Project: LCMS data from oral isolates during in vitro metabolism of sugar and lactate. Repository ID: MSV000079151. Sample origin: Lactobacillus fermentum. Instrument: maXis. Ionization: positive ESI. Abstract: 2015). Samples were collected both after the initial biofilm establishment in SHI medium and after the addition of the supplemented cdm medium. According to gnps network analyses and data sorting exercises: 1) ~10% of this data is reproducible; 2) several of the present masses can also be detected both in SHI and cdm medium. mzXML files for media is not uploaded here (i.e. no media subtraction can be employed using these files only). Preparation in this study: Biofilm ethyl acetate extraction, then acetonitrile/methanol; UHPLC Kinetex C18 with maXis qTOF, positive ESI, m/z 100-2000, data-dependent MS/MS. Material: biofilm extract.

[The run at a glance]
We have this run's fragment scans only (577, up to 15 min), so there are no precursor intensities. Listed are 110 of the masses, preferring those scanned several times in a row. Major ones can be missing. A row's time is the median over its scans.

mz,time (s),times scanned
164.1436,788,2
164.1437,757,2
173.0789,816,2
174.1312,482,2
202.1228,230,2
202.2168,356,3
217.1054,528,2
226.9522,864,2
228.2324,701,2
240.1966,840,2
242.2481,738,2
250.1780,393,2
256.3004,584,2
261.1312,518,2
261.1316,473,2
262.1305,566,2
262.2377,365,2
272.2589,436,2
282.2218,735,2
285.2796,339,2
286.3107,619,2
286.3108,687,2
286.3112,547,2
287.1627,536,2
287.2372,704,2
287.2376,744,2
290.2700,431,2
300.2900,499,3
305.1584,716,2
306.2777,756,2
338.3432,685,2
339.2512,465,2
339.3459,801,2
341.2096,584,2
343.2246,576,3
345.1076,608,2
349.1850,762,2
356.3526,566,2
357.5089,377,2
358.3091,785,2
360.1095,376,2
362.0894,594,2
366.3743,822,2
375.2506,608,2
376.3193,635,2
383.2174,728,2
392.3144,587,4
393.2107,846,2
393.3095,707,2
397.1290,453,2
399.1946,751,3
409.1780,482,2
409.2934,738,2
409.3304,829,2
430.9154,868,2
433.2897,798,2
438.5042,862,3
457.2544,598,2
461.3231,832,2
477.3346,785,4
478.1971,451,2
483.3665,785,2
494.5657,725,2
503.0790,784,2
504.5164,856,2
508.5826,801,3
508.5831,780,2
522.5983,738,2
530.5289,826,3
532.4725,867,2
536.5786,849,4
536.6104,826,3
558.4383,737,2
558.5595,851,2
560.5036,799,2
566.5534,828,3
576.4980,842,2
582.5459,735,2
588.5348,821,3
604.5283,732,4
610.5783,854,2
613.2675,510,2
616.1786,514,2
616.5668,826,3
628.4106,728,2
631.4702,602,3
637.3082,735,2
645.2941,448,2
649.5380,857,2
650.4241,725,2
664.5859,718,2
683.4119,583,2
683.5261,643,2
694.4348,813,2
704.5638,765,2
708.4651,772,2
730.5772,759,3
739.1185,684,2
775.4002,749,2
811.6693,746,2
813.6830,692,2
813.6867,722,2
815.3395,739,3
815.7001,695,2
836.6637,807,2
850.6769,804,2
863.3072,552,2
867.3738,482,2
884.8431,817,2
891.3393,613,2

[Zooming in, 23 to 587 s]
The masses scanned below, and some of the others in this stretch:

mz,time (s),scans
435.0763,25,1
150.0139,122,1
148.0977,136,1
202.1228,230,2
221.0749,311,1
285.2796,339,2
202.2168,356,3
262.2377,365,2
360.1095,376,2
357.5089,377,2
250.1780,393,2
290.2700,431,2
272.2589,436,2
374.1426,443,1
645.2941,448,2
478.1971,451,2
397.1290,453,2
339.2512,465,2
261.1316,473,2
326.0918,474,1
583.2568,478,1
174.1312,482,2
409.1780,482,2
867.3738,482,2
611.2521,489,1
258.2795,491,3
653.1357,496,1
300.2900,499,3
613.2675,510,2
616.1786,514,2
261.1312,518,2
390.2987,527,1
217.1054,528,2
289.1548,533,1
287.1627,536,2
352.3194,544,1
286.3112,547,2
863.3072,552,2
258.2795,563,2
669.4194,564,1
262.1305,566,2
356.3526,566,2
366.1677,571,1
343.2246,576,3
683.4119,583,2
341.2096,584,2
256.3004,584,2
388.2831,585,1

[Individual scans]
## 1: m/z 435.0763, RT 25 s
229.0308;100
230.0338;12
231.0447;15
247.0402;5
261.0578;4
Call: Ion formula probably C14H20NaO14+. This scan alone may not settle the call. Confidence 0.89.
Peak assignments:
  229.0308: C7H10NaO7+
  231.0447: C7H12NaO7+
  247.0402: C7H12NaO8+

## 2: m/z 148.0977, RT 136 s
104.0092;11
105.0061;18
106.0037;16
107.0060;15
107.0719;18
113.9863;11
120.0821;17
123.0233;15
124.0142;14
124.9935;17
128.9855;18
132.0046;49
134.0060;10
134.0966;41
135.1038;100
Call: Ion formula probably C6H14NO3+. Much of the strong signal is not assigned to this ion.

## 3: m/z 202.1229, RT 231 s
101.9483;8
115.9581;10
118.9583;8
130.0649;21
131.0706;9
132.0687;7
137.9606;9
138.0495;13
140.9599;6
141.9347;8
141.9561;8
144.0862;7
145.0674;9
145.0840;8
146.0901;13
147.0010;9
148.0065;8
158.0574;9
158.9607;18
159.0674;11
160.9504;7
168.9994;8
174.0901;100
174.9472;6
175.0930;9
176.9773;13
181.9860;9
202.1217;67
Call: Ion formula probably C13H16NO+. Confidence 0.60.
Peak assignments:
  130.0649: C9H8N+ (loss of C4H8O)
  174.0901: C11H12NO+ (loss of C2H4)
  202.1217: C13H16NO+ (precursor)

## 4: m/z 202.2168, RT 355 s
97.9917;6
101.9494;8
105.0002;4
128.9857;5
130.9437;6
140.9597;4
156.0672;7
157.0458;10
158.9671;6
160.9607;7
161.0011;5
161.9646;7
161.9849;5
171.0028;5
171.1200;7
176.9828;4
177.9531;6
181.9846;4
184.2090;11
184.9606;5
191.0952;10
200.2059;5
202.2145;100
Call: Ion formula probably C12H28NO+. This scan alone may not settle the call.

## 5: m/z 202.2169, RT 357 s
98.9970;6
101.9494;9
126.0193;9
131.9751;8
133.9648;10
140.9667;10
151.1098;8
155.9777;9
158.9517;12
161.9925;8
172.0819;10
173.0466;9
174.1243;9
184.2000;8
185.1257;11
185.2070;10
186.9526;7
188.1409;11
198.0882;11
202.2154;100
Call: Ion formula probably C12H28NO+. This scan alone may not settle the call.

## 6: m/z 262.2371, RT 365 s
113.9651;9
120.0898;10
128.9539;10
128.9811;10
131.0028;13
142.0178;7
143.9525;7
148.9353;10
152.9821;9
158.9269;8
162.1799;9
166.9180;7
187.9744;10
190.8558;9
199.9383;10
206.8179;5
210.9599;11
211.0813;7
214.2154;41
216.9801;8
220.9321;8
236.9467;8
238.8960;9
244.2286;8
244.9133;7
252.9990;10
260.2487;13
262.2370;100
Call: Ion formula probably C14H32NO3+. This scan alone may not settle the call.

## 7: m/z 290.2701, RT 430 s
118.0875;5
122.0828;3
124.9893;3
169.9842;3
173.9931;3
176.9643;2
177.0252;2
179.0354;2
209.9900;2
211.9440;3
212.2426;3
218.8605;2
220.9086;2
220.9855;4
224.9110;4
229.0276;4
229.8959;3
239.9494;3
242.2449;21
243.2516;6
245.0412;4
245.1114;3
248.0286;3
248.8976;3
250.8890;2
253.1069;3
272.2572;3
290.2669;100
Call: Ion formula probably C16H36NO3+.

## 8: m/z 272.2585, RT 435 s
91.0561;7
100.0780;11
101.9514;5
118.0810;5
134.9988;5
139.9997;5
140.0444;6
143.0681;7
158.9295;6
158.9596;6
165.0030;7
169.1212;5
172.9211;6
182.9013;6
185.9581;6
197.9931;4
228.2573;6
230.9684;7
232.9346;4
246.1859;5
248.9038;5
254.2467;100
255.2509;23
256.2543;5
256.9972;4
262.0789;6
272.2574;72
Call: Ion formula probably C16H34NO2+. Confidence 0.84.
Peak assignments:
  254.2467: C16H32NO+ (loss of H2O)
  272.2574: C16H34NO2+ (precursor)

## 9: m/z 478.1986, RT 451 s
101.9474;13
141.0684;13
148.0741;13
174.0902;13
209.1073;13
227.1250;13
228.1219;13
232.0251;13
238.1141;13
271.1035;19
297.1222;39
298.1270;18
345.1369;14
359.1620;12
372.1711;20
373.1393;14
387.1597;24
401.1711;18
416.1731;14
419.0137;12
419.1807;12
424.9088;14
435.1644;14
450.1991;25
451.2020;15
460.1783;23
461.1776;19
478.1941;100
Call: Ion formula probably C26H28N3O6+. This scan alone may not settle the call. Confidence 0.67.
Peak assignments:
  141.0684: C11H9+
  148.0741: C9H10NO+
  174.0902: C11H12NO+
  209.1073: C14H13N2+
  228.1219: C11H18NO4+
  232.0251: C11H6NO5+
  297.1222: C17H17N2O3+
  345.1369: C25H17N2+
  372.1711: C23H22N3O2+
  387.1597: C25H23O4+ (loss of CH5N3O2)
  450.1991: C25H28N3O5+ (loss of CO)
  478.1941: C26H28N3O6+ (precursor)

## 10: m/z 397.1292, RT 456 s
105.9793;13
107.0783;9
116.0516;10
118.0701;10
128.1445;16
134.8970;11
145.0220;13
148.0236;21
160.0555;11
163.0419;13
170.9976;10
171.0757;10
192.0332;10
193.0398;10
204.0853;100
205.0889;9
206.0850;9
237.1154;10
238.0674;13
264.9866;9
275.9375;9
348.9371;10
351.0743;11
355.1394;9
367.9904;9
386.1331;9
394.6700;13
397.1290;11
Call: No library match. Tentative formulas, best first: C14H25N2O9S+ 0.10. Small ions: 128.1445 C8H18N+.

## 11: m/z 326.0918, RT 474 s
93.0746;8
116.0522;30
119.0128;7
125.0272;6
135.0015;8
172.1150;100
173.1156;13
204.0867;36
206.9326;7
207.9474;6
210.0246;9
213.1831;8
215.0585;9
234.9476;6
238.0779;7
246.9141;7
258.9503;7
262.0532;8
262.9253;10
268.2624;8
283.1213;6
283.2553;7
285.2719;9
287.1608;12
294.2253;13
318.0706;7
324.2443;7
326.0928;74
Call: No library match. Tentative formulas, best first: C11H20NO8S+ 0.25.

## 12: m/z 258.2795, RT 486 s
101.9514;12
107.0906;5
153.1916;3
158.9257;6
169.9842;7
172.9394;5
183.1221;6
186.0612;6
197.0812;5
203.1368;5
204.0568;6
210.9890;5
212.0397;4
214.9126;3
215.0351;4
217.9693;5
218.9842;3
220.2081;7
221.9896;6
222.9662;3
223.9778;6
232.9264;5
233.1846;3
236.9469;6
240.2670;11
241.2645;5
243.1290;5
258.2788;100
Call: Ion formula probably C16H36NO+. This scan alone may not settle the call.

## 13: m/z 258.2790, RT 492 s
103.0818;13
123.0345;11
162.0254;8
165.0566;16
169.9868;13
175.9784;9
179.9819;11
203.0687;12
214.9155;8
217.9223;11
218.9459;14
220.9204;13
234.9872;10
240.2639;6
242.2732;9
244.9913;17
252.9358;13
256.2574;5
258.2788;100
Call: Ion formula probably C16H36NO+. This scan alone may not settle the call. Much of the strong signal is not assigned to this ion.

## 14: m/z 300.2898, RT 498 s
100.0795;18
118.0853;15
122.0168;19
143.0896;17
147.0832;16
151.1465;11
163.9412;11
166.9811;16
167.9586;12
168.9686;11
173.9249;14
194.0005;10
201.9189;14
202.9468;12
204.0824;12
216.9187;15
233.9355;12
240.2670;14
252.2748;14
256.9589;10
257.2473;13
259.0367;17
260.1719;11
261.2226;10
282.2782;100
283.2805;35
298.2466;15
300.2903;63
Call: Likely formula C18H37NO2 ([M+H]+, ion C18H38NO2+). Much of the strong signal is not assigned to this ion.

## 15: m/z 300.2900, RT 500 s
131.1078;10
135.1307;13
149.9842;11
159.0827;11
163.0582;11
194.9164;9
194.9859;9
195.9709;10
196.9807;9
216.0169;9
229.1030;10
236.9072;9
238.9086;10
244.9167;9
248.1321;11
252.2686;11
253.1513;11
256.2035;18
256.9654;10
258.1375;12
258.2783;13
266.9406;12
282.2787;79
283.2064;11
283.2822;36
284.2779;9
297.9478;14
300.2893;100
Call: The ion is C18H38NO2+.

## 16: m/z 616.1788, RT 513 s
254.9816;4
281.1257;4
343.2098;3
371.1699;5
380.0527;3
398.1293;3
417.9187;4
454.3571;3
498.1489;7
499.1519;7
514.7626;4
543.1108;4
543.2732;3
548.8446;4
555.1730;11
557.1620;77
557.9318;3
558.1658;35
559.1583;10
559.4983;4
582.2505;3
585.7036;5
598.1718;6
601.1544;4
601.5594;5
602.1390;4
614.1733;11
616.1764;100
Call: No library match. Tentative formulas, best first: C28H30N3O13+ 0.23; C25H31FN3O14+ 0.14.

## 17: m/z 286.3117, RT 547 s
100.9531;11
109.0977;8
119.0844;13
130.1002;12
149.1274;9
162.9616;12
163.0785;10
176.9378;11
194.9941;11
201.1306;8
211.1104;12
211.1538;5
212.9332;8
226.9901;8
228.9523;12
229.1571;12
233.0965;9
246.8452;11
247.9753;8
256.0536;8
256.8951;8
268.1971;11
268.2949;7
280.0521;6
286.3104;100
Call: Ion formula probably C18H40NO+. This scan alone may not settle the call.

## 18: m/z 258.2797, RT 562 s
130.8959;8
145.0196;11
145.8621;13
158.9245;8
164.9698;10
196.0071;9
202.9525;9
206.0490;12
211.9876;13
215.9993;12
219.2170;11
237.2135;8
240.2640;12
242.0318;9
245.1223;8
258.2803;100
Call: Ion formula probably C16H36NO+. This scan alone may not settle the call.

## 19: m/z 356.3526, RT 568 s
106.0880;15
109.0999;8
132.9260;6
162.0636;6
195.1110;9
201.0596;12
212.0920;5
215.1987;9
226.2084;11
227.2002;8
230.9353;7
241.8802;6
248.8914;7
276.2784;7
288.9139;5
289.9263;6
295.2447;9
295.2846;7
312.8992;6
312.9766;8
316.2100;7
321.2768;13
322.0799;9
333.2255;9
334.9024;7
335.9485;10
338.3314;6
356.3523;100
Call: Ion formula probably C22H46NO2+.

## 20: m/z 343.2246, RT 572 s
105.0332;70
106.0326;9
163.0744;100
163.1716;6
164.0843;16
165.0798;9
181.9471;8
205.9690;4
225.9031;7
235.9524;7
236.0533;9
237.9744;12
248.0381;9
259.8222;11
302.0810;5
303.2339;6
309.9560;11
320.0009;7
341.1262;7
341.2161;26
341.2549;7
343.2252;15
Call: [M+Na]+ of C20H32O3; best candidate, uncertain: Grindelic acid, CC1=CCC2C(C)(C)CCCC2(C)C12CCC(C)(CC(=O)O)O2. Confidence 0.56.
Peak assignments:
  105.0332: C7H5O+
  303.2339: C20H31O2+ (loss of HNaO)
  343.2252: C20H32NaO3+ (precursor)
Ranked candidates for C20H32O3 [M+Na]+:
  Grindelic acid, CC1=CCC2C(C)(C)CCCC2(C)C12CCC(C)(CC(=O)O)O2: 0.56
  something else: 0.44

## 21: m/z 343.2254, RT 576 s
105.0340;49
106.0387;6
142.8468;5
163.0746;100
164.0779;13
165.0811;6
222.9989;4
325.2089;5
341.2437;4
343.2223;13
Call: [M+Na]+ of C20H32O3; best candidate, uncertain: Grindelic acid, CC1=CCC2C(C)(C)CCCC2(C)C12CCC(C)(CC(=O)O)O2. This scan alone may not settle the call. Confidence 0.56.
Peak assignments:
  105.0340: C7H5O+
  163.0746: C10H11O2+
  343.2223: C20H32NaO3+ (precursor)
Ranked candidates for C20H32O3 [M+Na]+:
  Grindelic acid, CC1=CCC2C(C)(C)CCCC2(C)C12CCC(C)(CC(=O)O)O2: 0.56
  something else: 0.44

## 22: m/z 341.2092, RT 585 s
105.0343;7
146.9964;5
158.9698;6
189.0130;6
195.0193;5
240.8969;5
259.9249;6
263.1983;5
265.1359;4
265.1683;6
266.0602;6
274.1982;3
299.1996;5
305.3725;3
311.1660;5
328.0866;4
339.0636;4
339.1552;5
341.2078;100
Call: Ion formula probably C22H29O3+. This scan alone may not settle the call.

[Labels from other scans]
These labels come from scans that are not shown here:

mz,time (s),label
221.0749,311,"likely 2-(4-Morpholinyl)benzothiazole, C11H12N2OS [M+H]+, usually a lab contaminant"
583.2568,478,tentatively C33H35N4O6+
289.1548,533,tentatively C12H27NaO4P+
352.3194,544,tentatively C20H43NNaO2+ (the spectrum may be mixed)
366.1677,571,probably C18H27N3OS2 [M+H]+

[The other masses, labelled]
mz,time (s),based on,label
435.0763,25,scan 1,tentatively C14H20NaO14+
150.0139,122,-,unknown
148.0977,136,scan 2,tentatively C6H14NO3+ (the spectrum may be mixed)
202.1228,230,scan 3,tentatively C13H16NO+
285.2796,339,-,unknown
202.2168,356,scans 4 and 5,tentatively C12H28NO+
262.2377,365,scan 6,tentatively C14H32NO3+
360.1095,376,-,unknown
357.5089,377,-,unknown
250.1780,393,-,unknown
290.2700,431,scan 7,tentatively C16H36NO3+
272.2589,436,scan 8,tentatively C16H34NO2+
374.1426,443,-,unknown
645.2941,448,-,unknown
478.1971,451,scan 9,tentatively C26H28N3O6+
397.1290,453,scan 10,unknown
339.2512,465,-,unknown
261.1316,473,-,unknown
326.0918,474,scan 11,unknown
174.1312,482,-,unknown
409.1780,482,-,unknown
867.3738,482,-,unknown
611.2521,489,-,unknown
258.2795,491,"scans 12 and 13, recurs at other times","tentatively C16H36NO+ (perhaps background, or a peak's tail)"
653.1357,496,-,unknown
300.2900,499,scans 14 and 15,probably C18H37NO2 [M+H]+ (the spectrum may be mixed)
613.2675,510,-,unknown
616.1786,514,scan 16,unknown
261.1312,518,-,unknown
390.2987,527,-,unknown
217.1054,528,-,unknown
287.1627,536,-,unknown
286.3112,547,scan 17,tentatively C18H40NO+
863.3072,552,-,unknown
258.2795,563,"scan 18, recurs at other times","tentatively C16H36NO+ (perhaps background, or a peak's tail)"
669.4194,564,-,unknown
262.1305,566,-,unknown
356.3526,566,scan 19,tentatively C22H46NO2+
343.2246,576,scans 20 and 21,"tentatively Grindelic acid, C20H32O3 [M+Na]+"
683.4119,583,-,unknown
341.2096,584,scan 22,tentatively C22H29O3+
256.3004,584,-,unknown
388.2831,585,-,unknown